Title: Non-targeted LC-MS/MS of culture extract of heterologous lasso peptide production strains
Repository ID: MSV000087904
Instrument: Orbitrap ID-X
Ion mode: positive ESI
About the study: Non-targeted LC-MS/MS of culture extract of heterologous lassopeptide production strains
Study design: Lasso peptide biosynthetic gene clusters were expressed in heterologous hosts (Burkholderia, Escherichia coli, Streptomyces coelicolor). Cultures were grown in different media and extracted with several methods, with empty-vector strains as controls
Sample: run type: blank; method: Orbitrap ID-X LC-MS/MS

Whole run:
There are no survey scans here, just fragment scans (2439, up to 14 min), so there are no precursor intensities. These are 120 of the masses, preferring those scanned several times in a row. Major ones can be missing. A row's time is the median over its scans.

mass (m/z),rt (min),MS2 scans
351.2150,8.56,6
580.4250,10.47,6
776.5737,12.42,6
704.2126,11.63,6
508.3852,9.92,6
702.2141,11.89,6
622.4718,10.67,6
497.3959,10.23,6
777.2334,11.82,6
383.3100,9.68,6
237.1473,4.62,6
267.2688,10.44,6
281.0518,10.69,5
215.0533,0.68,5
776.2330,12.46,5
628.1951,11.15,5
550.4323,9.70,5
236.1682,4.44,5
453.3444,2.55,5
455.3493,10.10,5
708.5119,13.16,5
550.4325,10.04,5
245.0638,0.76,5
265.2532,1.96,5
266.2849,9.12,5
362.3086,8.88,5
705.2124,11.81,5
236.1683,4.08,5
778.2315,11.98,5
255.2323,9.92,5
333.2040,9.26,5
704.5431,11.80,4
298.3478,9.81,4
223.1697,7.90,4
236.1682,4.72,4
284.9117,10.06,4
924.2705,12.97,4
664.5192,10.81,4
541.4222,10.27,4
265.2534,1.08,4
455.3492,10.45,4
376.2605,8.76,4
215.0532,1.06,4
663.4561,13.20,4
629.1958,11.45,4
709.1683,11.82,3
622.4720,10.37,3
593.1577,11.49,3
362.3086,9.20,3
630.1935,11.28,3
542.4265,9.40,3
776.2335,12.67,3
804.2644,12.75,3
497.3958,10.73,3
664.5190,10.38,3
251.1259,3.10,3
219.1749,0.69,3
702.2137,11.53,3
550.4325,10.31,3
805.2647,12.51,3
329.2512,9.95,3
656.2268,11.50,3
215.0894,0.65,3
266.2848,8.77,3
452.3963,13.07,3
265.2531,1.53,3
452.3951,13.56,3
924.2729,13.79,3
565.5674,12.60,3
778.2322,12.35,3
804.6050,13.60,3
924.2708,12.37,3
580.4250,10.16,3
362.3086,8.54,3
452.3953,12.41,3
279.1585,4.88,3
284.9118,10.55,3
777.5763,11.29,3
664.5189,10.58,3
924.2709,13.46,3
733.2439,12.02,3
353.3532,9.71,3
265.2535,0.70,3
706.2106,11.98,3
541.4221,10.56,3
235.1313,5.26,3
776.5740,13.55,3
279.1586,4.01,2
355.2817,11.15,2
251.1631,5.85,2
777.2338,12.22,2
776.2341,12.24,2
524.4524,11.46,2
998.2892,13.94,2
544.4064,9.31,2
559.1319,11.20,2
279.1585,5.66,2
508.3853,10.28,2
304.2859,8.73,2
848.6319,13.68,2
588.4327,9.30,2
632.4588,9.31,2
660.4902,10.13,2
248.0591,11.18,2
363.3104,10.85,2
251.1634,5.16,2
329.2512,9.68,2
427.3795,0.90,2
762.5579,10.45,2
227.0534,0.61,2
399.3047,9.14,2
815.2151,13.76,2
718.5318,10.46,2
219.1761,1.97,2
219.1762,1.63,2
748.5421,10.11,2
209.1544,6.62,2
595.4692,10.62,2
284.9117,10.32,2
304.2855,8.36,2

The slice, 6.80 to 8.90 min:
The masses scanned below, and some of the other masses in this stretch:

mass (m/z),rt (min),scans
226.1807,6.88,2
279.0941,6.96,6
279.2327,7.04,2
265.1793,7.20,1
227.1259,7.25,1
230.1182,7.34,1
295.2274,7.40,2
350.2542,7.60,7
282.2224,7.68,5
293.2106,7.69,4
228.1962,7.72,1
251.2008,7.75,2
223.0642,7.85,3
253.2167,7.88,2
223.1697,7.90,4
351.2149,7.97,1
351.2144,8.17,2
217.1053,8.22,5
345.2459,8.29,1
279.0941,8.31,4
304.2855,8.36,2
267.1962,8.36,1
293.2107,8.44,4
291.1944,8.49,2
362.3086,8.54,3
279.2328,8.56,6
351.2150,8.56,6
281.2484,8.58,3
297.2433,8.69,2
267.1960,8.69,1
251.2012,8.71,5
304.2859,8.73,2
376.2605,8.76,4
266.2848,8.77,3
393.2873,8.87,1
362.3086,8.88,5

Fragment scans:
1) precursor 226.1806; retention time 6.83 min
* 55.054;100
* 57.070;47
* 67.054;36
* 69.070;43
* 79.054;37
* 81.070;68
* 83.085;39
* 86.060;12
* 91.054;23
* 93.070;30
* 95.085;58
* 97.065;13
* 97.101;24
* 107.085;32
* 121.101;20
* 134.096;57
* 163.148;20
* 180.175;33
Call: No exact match. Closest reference: FA 13:1;O2 ([M+H-H2O]+ 227.1642), shifted by -0.9840 (+HN -O). Ion formula C13H24NO2+. Probably O replaced by NH (such as acid to amide); the site is not known. The link is tentative.
Assigned peaks:
  m/z 55.054 C4H7+
  m/z 57.070 C4H9+
  m/z 67.054 C5H7+
  m/z 69.070 C5H9+
  m/z 79.054 C6H7+
  m/z 81.070 C6H9+
  m/z 83.085 C6H11+
  m/z 93.070 C7H9+
  m/z 95.085 C7H11+
  m/z 97.065 C6H9O+
  m/z 97.101 C7H13+
  m/z 107.085 C8H11+
  m/z 121.101 C9H13+
  m/z 163.148 C12H19+
  m/z 180.175 C12H22N+

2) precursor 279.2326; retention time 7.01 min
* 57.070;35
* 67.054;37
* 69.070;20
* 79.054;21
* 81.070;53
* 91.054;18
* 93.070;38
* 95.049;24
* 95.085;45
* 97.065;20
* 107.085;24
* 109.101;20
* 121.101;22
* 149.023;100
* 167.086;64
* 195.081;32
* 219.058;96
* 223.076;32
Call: Ion formula C18H31O2+; adduct and structure open. (p = 1.00).
Assigned peaks:
  m/z 57.070 C4H9+
  m/z 67.054 C5H7+
  m/z 69.070 C5H9+
  m/z 79.054 C6H7+
  m/z 81.070 C6H9+
  m/z 91.054 C7H7+
  m/z 93.070 C7H9+
  m/z 95.049 C6H7O+
  m/z 95.085 C7H11+
  m/z 97.065 C6H9O+
  m/z 107.085 C8H11+
  m/z 109.101 C8H13+
  m/z 121.101 C9H13+

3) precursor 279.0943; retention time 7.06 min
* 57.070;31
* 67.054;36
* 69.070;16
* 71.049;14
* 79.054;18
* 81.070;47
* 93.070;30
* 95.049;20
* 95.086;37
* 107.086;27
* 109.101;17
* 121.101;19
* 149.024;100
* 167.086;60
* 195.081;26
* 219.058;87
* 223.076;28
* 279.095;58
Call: Ion formula probably C18H16OP+. This scan alone may not settle the call.

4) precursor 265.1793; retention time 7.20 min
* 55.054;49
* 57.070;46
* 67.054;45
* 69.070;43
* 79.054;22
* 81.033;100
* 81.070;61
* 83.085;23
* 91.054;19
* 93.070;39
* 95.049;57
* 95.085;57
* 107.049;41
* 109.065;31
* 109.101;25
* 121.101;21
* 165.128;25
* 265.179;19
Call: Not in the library, but it fragments like FA 18:3;O offset by -30.0470 = -C2H6. Ion C16H25O3+, neutral C16H24O3. The formula is firmer than the structure.
Assigned peaks:
  m/z 55.054 C4H7+
  m/z 57.070 C4H9+
  m/z 67.054 C5H7+
  m/z 69.070 C5H9+
  m/z 79.054 C6H7+
  m/z 81.033 C5H5O+
  m/z 81.070 C6H9+
  m/z 83.085 C6H11+
  m/z 91.054 C7H7+
  m/z 93.070 C7H9+
  m/z 95.049 C6H7O+
  m/z 95.085 C7H11+
  m/z 109.065 C7H9O+
  m/z 109.101 C8H13+
  m/z 121.101 C9H13+
  m/z 165.128 C11H17O+
  m/z 265.179 C16H25O3+ precursor

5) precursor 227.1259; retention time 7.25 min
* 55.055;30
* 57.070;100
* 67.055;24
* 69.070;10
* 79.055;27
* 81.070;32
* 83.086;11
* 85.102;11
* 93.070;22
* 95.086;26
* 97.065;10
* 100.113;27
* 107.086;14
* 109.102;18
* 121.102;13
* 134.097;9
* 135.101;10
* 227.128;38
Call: By mass alone: 135.101 C6H15O3+, 134.097 C9H12N+, 85.102 C6H13+, 83.086 C6H11+, 69.070 C5H9+, 57.070 C4H9+, 55.055 C4H7+. Formula: undetermined. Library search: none.

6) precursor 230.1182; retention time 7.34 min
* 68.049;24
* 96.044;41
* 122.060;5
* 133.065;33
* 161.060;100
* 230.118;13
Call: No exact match. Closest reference: Piperlotine A, COc1ccc(C=CC(=O)N2CCCC2)cc1 ([M+H]+ 232.1332), shifted by -2.0157 (-H2). That gives C14H15NO2 ([M+H]+). Reads as two fewer hydrogens (one more ring or double bond). The scaffold is a hypothesis.
Assigned peaks:
  m/z 68.049 C4H6N+
  m/z 96.044 C5H6NO+
  m/z 122.060 C7H8NO+
  m/z 133.065 C9H9O+
  m/z 161.060 C10H9O2+
  m/z 230.118 C14H16NO2+ precursor

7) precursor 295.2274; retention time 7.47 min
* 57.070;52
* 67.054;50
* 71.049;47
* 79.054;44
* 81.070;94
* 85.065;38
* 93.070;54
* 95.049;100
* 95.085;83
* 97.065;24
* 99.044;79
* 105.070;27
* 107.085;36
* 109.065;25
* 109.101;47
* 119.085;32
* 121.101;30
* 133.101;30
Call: Ion formula C18H31O3+; adduct and structure open. (p = 1.00).
Assigned peaks:
  m/z 57.070 C4H9+
  m/z 67.054 C5H7+
  m/z 71.049 C4H7O+
  m/z 79.054 C6H7+
  m/z 81.070 C6H9+
  m/z 85.065 C5H9O+
  m/z 93.070 C7H9+
  m/z 95.049 C6H7O+
  m/z 95.085 C7H11+
  m/z 97.065 C6H9O+
  m/z 99.044 C5H7O2+
  m/z 105.070 C8H9+
  m/z 107.085 C8H11+
  m/z 109.065 C7H9O+
  m/z 109.101 C8H13+
  m/z 119.085 C9H11+
  m/z 121.101 C9H13+

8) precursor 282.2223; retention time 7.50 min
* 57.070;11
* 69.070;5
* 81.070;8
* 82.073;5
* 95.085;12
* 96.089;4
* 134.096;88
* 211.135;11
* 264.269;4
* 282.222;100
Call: Ion formula C20H28N+; adduct and structure open. (p = 1.00).
Assigned peaks:
  m/z 57.070 C4H9+
  m/z 69.070 C5H9+
  m/z 81.070 C6H9+
  m/z 95.085 C7H11+
  m/z 134.096 C9H12N+
  m/z 211.135 C15H17N+•
  m/z 282.222 C20H28N+ precursor
Chance of each structure for C20H27N [M+H]+:
  DBDPA, CC(C)(C)c1ccc(Nc2ccc(C(C)(C)C)cc2)cc1, p=0.08
  N-phenyl-4-(2,4,4-trimethylpentan-2-yl)aniline, CC(C)(C)CC(C)(C)c1ccc(Nc2ccccc2)cc1, p=0.05
  other, p=0.87

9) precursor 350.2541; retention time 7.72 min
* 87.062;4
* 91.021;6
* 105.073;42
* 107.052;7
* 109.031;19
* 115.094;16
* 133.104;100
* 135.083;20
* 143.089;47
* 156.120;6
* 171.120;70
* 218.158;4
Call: Formula candidates: C21H36NOS+, score 0.09. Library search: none.

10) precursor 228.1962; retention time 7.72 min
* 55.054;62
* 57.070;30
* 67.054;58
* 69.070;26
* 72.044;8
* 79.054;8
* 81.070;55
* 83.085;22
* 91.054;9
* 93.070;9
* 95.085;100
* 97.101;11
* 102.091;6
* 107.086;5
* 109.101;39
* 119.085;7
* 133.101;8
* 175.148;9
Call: Ion formula C13H26NO2+; adduct and structure open. (p = 1.00).
Assigned peaks:
  m/z 55.054 C4H7+
  m/z 57.070 C4H9+
  m/z 67.054 C5H7+
  m/z 69.070 C5H9+
  m/z 72.044 C3H6NO+
  m/z 79.054 C6H7+
  m/z 81.070 C6H9+
  m/z 83.085 C6H11+
  m/z 91.054 C7H7+
  m/z 93.070 C7H9+
  m/z 95.085 C7H11+
  m/z 97.101 C7H13+
  m/z 102.091 C5H12NO+
  m/z 107.086 C8H11+
  m/z 109.101 C8H13+
  m/z 119.085 C9H11+
  m/z 175.148 C13H19+

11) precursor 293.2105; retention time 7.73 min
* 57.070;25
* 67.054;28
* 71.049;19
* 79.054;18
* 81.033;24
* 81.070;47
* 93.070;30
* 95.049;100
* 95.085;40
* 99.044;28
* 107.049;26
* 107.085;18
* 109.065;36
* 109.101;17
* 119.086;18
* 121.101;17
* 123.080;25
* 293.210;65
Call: Ion formula C18H29O3+; adduct and structure open. (p = 1.00). Likely class: Fatty Acyls.
Assigned peaks:
  m/z 57.070 C4H9+
  m/z 67.054 C5H7+
  m/z 71.049 C4H7O+
  m/z 79.054 C6H7+
  m/z 81.033 C5H5O+
  m/z 81.070 C6H9+
  m/z 93.070 C7H9+
  m/z 95.049 C6H7O+
  m/z 95.085 C7H11+
  m/z 99.044 C5H7O2+
  m/z 107.049 C7H7O+
  m/z 107.085 C8H11+
  m/z 109.065 C7H9O+
  m/z 109.101 C8H13+
  m/z 119.086 C9H11+
  m/z 121.101 C9H13+
  m/z 123.080 C8H11O+
  m/z 293.210 C18H29O3+ precursor

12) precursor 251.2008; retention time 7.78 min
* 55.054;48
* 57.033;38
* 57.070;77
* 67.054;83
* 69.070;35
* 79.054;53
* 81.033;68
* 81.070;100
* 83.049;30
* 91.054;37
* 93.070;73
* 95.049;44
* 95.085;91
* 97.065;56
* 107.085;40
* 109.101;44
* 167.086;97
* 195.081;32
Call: Likely formula C16H26O2 ([M+H]+, ion C16H27O2+). (p = 0.83).
Assigned peaks:
  m/z 55.054 C4H7+
  m/z 57.033 C3H5O+
  m/z 57.070 C4H9+
  m/z 67.054 C5H7+
  m/z 69.070 C5H9+
  m/z 79.054 C6H7+
  m/z 81.033 C5H5O+
  m/z 81.070 C6H9+
  m/z 83.049 C5H7O+
  m/z 91.054 C7H7+
  m/z 93.070 C7H9+
  m/z 95.049 C6H7O+
  m/z 95.085 C7H11+
  m/z 97.065 C6H9O+
  m/z 107.085 C8H11+
  m/z 109.101 C8H13+

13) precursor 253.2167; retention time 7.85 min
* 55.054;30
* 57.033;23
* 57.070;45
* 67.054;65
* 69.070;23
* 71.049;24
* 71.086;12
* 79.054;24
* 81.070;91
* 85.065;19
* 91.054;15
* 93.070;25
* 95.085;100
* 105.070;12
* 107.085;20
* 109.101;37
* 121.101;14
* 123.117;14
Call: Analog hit: FA 18:2;O | [M+H-H2O]+ | delta -26.0157 | -C2H2. Ion formula C16H29O2+. The link is tentative.
Assigned peaks:
  m/z 55.054 C4H7+
  m/z 57.033 C3H5O+
  m/z 57.070 C4H9+
  m/z 67.054 C5H7+
  m/z 69.070 C5H9+
  m/z 71.049 C4H7O+
  m/z 71.086 C5H11+
  m/z 79.054 C6H7+
  m/z 81.070 C6H9+
  m/z 85.065 C5H9O+
  m/z 91.054 C7H7+
  m/z 93.070 C7H9+
  m/z 95.085 C7H11+
  m/z 105.070 C8H9+
  m/z 107.085 C8H11+
  m/z 109.101 C8H13+
  m/z 121.101 C9H13+
  m/z 123.117 C9H15+

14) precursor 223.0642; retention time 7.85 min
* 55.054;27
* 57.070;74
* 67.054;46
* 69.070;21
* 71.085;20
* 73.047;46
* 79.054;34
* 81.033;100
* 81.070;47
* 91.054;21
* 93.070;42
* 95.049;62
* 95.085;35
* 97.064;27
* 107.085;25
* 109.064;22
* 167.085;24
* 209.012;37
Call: By mass alone: 107.085 C8H11+, 95.085 C7H11+, 93.070 C7H9+, 91.054 C7H7+, 81.070 C6H9+, 79.054 C6H7+, 71.085 C5H11+, 69.070 C5H9+, 67.054 C5H7+, 57.070 C4H9+, 55.054 C4H7+. Formula: undetermined. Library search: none.

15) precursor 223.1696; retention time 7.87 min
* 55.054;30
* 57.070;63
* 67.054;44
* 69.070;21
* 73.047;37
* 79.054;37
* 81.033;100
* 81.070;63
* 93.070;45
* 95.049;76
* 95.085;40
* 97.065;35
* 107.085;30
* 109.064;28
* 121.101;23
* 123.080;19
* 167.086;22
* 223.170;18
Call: Likely formula C14H22O2 ([M+H]+, ion C14H23O2+). (p = 0.84).
Assigned peaks:
  m/z 55.054 C4H7+
  m/z 57.070 C4H9+
  m/z 67.054 C5H7+
  m/z 69.070 C5H9+
  m/z 79.054 C6H7+
  m/z 81.033 C5H5O+
  m/z 81.070 C6H9+
  m/z 93.070 C7H9+
  m/z 95.049 C6H7O+
  m/z 95.085 C7H11+
  m/z 97.065 C6H9O+
  m/z 107.085 C8H11+
  m/z 109.064 C7H9O+
  m/z 121.101 C9H13+
  m/z 123.080 C8H11O+
  m/z 223.170 C14H23O2+ precursor

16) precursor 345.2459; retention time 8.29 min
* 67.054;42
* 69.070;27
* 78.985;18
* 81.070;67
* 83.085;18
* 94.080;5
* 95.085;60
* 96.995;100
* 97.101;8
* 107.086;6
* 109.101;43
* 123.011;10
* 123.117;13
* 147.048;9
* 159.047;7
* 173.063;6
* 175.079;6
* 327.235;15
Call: Mass differences fit H2O to 327.235. Formula candidates: C19H37O3S+, score 0.56. Under C19H37O3S+: fragments: 327.235 C19H35O2S+, 175.079 C8H15O2S+, 173.063 C8H13O2S+, 159.047 C7H11O2S+, 147.048 C6H11O2S+, 123.117 C9H15+, 123.011 C3H7O3S+, 109.101 C8H13+, 107.086 C8H11+, 97.101 C7H13+, 96.995 CH5O3S+, 95.085 C7H11+, 83.085 C6H11+, 81.070 C6H9+, 78.985 CH3O2S+, 69.070 C5H9+, 67.054 C5H7+. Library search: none.

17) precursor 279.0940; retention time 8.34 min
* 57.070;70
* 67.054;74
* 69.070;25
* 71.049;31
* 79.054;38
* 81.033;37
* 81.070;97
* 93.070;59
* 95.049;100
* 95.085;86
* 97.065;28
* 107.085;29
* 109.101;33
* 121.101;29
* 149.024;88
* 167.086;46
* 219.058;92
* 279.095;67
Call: Ion formula probably C18H16OP+. This scan alone may not settle the call.

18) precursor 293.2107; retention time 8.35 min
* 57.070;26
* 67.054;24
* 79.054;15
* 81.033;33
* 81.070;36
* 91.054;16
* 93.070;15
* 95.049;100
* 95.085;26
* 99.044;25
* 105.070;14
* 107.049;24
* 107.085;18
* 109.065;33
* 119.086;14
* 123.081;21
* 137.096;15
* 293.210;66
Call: The ion is best explained as C18H29O3+.
Assigned peaks:
  m/z 57.070 C4H9+
  m/z 67.054 C5H7+
  m/z 79.054 C6H7+
  m/z 81.033 C5H5O+
  m/z 81.070 C6H9+
  m/z 91.054 C7H7+
  m/z 93.070 C7H9+
  m/z 95.049 C6H7O+
  m/z 95.085 C7H11+
  m/z 99.044 C5H7O2+
  m/z 105.070 C8H9+
  m/z 107.049 C7H7O+
  m/z 107.085 C8H11+
  m/z 109.065 C7H9O+
  m/z 119.086 C9H11+
  m/z 123.081 C8H11O+
  m/z 137.096 C9H13O+
  m/z 293.210 C18H29O3+ precursor

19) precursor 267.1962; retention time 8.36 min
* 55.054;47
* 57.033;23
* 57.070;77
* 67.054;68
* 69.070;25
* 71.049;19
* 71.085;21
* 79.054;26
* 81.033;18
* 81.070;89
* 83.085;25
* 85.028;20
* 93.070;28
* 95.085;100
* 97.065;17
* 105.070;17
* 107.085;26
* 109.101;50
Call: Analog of FA 18:2;O; mass difference -30.0470, -C2H6. So [M+H]+ of C16H26O3. Treat the relationship as a lead only.
Assigned peaks:
  m/z 55.054 C4H7+
  m/z 57.070 C4H9+
  m/z 67.054 C5H7+
  m/z 69.070 C5H9+
  m/z 71.049 C4H7O+
  m/z 71.085 C5H11+
  m/z 79.054 C6H7+
  m/z 81.033 C5H5O+
  m/z 81.070 C6H9+
  m/z 83.085 C6H11+
  m/z 93.070 C7H9+
  m/z 95.085 C7H11+
  m/z 97.065 C6H9O+
  m/z 105.070 C8H9+
  m/z 107.085 C8H11+
  m/z 109.101 C8H13+

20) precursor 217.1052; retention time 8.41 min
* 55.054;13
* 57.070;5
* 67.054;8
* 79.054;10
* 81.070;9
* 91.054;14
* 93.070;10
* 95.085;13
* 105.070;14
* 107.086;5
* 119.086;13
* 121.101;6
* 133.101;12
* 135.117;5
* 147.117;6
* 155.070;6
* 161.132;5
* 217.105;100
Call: Formula candidates: C14H17S+, score 0.67. Under C14H17S+: assigned ions: 147.117 C11H15+, 135.117 C10H15+, 121.101 C9H13+, 119.086 C9H11+, 107.086 C8H11+, 105.070 C8H9+, 95.085 C7H11+, 93.070 C7H9+, 91.054 C7H7+, 81.070 C6H9+, 79.054 C6H7+, 67.054 C5H7+, 57.070 C4H9+, 55.054 C4H7+. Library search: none.

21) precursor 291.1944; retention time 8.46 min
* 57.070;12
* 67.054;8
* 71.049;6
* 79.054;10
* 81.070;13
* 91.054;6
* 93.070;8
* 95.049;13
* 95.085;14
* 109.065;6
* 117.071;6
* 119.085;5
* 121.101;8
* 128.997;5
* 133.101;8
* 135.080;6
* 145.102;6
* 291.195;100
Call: Ion formula probably C18H27O3+. (p = 0.70).
Assigned peaks:
  m/z 57.070 C4H9+
  m/z 67.054 C5H7+
  m/z 71.049 C4H7O+
  m/z 79.054 C6H7+
  m/z 81.070 C6H9+
  m/z 91.054 C7H7+
  m/z 93.070 C7H9+
  m/z 95.049 C6H7O+
  m/z 95.085 C7H11+
  m/z 109.065 C7H9O+
  m/z 117.071 C9H9+
  m/z 119.085 C9H11+
  m/z 121.101 C9H13+
  m/z 135.080 C9H11O+
  m/z 145.102 C11H13+
  m/z 291.195 C18H27O3+ precursor

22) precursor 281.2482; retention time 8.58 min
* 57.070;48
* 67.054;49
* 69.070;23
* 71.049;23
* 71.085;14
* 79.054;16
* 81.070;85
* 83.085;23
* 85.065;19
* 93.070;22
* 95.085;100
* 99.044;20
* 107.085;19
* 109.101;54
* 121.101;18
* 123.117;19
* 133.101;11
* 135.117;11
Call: Ion formula C18H33O2+; adduct and structure open. (p = 1.00).
Assigned peaks:
  m/z 57.070 C4H9+
  m/z 67.054 C5H7+
  m/z 69.070 C5H9+
  m/z 71.049 C4H7O+
  m/z 71.085 C5H11+
  m/z 79.054 C6H7+
  m/z 81.070 C6H9+
  m/z 83.085 C6H11+
  m/z 85.065 C5H9O+
  m/z 93.070 C7H9+
  m/z 95.085 C7H11+
  m/z 99.044 C5H7O2+
  m/z 107.085 C8H11+
  m/z 109.101 C8H13+
  m/z 121.101 C9H13+
  m/z 123.117 C9H15+
  m/z 135.117 C10H15+

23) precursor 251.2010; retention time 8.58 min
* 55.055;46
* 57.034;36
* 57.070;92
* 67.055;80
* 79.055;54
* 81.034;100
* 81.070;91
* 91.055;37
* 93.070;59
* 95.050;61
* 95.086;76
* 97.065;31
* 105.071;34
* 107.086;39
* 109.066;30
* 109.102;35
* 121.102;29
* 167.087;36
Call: Ion formula C16H27O2+; adduct and structure open. (p = 0.99).
Assigned peaks:
  m/z 55.055 C4H7+
  m/z 57.034 C3H5O+
  m/z 57.070 C4H9+
  m/z 67.055 C5H7+
  m/z 79.055 C6H7+
  m/z 81.034 C5H5O+
  m/z 81.070 C6H9+
  m/z 91.055 C7H7+
  m/z 93.070 C7H9+
  m/z 95.050 C6H7O+
  m/z 95.086 C7H11+
  m/z 97.065 C6H9O+
  m/z 105.071 C8H9+
  m/z 107.086 C8H11+
  m/z 109.066 C7H9O+
  m/z 109.102 C8H13+
  m/z 121.102 C9H13+

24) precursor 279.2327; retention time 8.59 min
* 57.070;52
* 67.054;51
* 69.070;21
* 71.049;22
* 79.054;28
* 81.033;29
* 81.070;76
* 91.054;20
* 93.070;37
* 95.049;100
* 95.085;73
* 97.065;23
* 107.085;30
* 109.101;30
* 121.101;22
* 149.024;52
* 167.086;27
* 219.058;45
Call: Ion formula C18H31O2+; adduct and structure open. (p = 1.00).
Assigned peaks:
  m/z 57.070 C4H9+
  m/z 67.054 C5H7+
  m/z 69.070 C5H9+
  m/z 71.049 C4H7O+
  m/z 79.054 C6H7+
  m/z 81.033 C5H5O+
  m/z 81.070 C6H9+
  m/z 91.054 C7H7+
  m/z 93.070 C7H9+
  m/z 95.049 C6H7O+
  m/z 95.085 C7H11+
  m/z 97.065 C6H9O+
  m/z 107.085 C8H11+
  m/z 109.101 C8H13+
  m/z 121.101 C9H13+

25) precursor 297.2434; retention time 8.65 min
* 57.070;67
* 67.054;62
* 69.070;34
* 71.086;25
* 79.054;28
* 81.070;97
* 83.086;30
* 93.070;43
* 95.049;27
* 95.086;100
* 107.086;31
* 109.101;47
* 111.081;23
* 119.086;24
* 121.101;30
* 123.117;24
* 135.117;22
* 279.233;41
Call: Ion formula C18H33O3+; adduct and structure open. (p = 1.00).
Assigned peaks:
  m/z 57.070 C4H9+
  m/z 67.054 C5H7+
  m/z 69.070 C5H9+
  m/z 71.086 C5H11+
  m/z 79.054 C6H7+
  m/z 81.070 C6H9+
  m/z 83.086 C6H11+
  m/z 93.070 C7H9+
  m/z 95.049 C6H7O+
  m/z 95.086 C7H11+
  m/z 107.086 C8H11+
  m/z 109.101 C8H13+
  m/z 111.081 C7H11O+
  m/z 119.086 C9H11+
  m/z 121.101 C9H13+
  m/z 123.117 C9H15+
  m/z 135.117 C10H15+
  m/z 279.233 C18H31O2+

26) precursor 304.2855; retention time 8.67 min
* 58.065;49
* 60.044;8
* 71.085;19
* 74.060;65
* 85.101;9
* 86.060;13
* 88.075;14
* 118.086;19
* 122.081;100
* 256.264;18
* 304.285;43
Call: Likely formula C17H37NO3 ([M+H]+, ion C17H38NO3+). (p = 0.78).
Assigned peaks:
  m/z 58.065 C3H8N+
  m/z 60.044 C2H6NO+
  m/z 71.085 C5H11+
  m/z 74.060 C3H8NO+
  m/z 85.101 C6H13+
  m/z 86.060 C4H8NO+
  m/z 88.075 C4H10NO+
  m/z 118.086 C5H12NO2+
  m/z 122.081 C4H12NO3+
  m/z 256.264 C16H34NO+
  m/z 304.285 C17H38NO3+ precursor
Chance of each structure for C17H37NO3 [M+H]+:
  N,N-bis(2-hydroxyethyl)tridecan-1-amine oxide, CCCCCCCCCCCCC[N+]([O-])(CCO)CCO, p=0.51
  CCCCCCCCCCCC(C)[N+]([O-])(CCO)CCO (in silico), p=0.03
  other, p=0.46

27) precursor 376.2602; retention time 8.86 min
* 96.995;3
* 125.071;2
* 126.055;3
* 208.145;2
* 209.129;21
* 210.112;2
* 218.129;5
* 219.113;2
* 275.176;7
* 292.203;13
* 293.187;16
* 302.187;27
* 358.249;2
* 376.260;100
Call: Ion formula C21H34N3O3+; adduct and structure open. (p = 0.94). Likely class: Benzene and substituted derivatives.
Assigned peaks:
  m/z 125.071 C6H9N2O+
  m/z 126.055 C6H8NO2+
  m/z 208.145 C11H18N3O+
  m/z 209.129 C11H17N2O2+
  m/z 210.112 C11H16NO3+
  m/z 218.129 C12H16N3O+
  m/z 219.113 C12H15N2O2+
  m/z 275.176 C16H23N2O2+
  m/z 292.203 C16H26N3O2+
  m/z 293.187 C16H25N2O3+
  m/z 302.187 C17H24N3O2+
  m/z 358.249 C21H32N3O2+
  m/z 376.260 C21H34N3O3+ precursor

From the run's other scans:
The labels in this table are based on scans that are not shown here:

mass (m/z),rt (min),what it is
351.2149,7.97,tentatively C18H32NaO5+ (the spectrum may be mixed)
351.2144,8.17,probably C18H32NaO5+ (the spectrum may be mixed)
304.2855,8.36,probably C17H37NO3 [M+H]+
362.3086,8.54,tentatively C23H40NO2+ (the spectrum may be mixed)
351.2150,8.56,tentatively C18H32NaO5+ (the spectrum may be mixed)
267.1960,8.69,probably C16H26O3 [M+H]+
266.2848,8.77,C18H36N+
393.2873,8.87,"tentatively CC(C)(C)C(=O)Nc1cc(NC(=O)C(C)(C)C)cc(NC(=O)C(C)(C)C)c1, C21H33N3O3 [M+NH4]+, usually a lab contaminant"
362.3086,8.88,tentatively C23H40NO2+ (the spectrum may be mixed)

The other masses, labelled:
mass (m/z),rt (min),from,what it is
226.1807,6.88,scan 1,C13H24NO2+
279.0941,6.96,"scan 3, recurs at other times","tentatively C18H16OP+ (perhaps background, or a peak's tail)"
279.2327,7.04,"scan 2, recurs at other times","C18H31O2+ (perhaps background, or a peak's tail)"
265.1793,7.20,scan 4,C16H25O3+
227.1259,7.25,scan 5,unknown
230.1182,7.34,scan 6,probably C14H15NO2 [M+H]+
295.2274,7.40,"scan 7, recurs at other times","C18H31O3+ (perhaps background, or a peak's tail)"
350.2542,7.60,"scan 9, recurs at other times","unknown (perhaps background, or a peak's tail)"
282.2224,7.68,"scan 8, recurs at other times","C20H28N+ (perhaps background, or a peak's tail)"
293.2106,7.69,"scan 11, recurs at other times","C18H29O3+ (perhaps background, or a peak's tail)"
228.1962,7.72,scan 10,C13H26NO2+
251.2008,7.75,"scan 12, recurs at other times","probably C16H26O2 [M+H]+ (perhaps background, or a peak's tail)"
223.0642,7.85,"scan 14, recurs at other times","unknown (perhaps background, or a peak's tail)"
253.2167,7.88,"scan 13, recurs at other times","C16H29O2+ (perhaps background, or a peak's tail)"
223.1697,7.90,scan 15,probably C14H22O2 [M+H]+
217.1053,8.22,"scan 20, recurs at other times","unknown (perhaps background, or a peak's tail)"
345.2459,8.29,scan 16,unknown
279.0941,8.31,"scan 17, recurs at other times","tentatively C18H16OP+ (perhaps background, or a peak's tail)"
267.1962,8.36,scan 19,probably C16H26O3 [M+H]+
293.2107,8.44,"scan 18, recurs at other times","C18H29O3+ (perhaps background, or a peak's tail)"
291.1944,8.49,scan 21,tentatively C18H27O3+
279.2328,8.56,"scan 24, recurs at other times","C18H31O2+ (perhaps background, or a peak's tail)"
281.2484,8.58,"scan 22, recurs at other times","C18H33O2+ (perhaps background, or a peak's tail)"
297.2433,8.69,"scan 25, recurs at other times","C18H33O3+ (perhaps background, or a peak's tail)"
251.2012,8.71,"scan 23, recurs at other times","C16H27O2+ (perhaps background, or a peak's tail)"
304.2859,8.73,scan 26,probably C17H37NO3 [M+H]+
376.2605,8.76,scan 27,C21H34N3O3+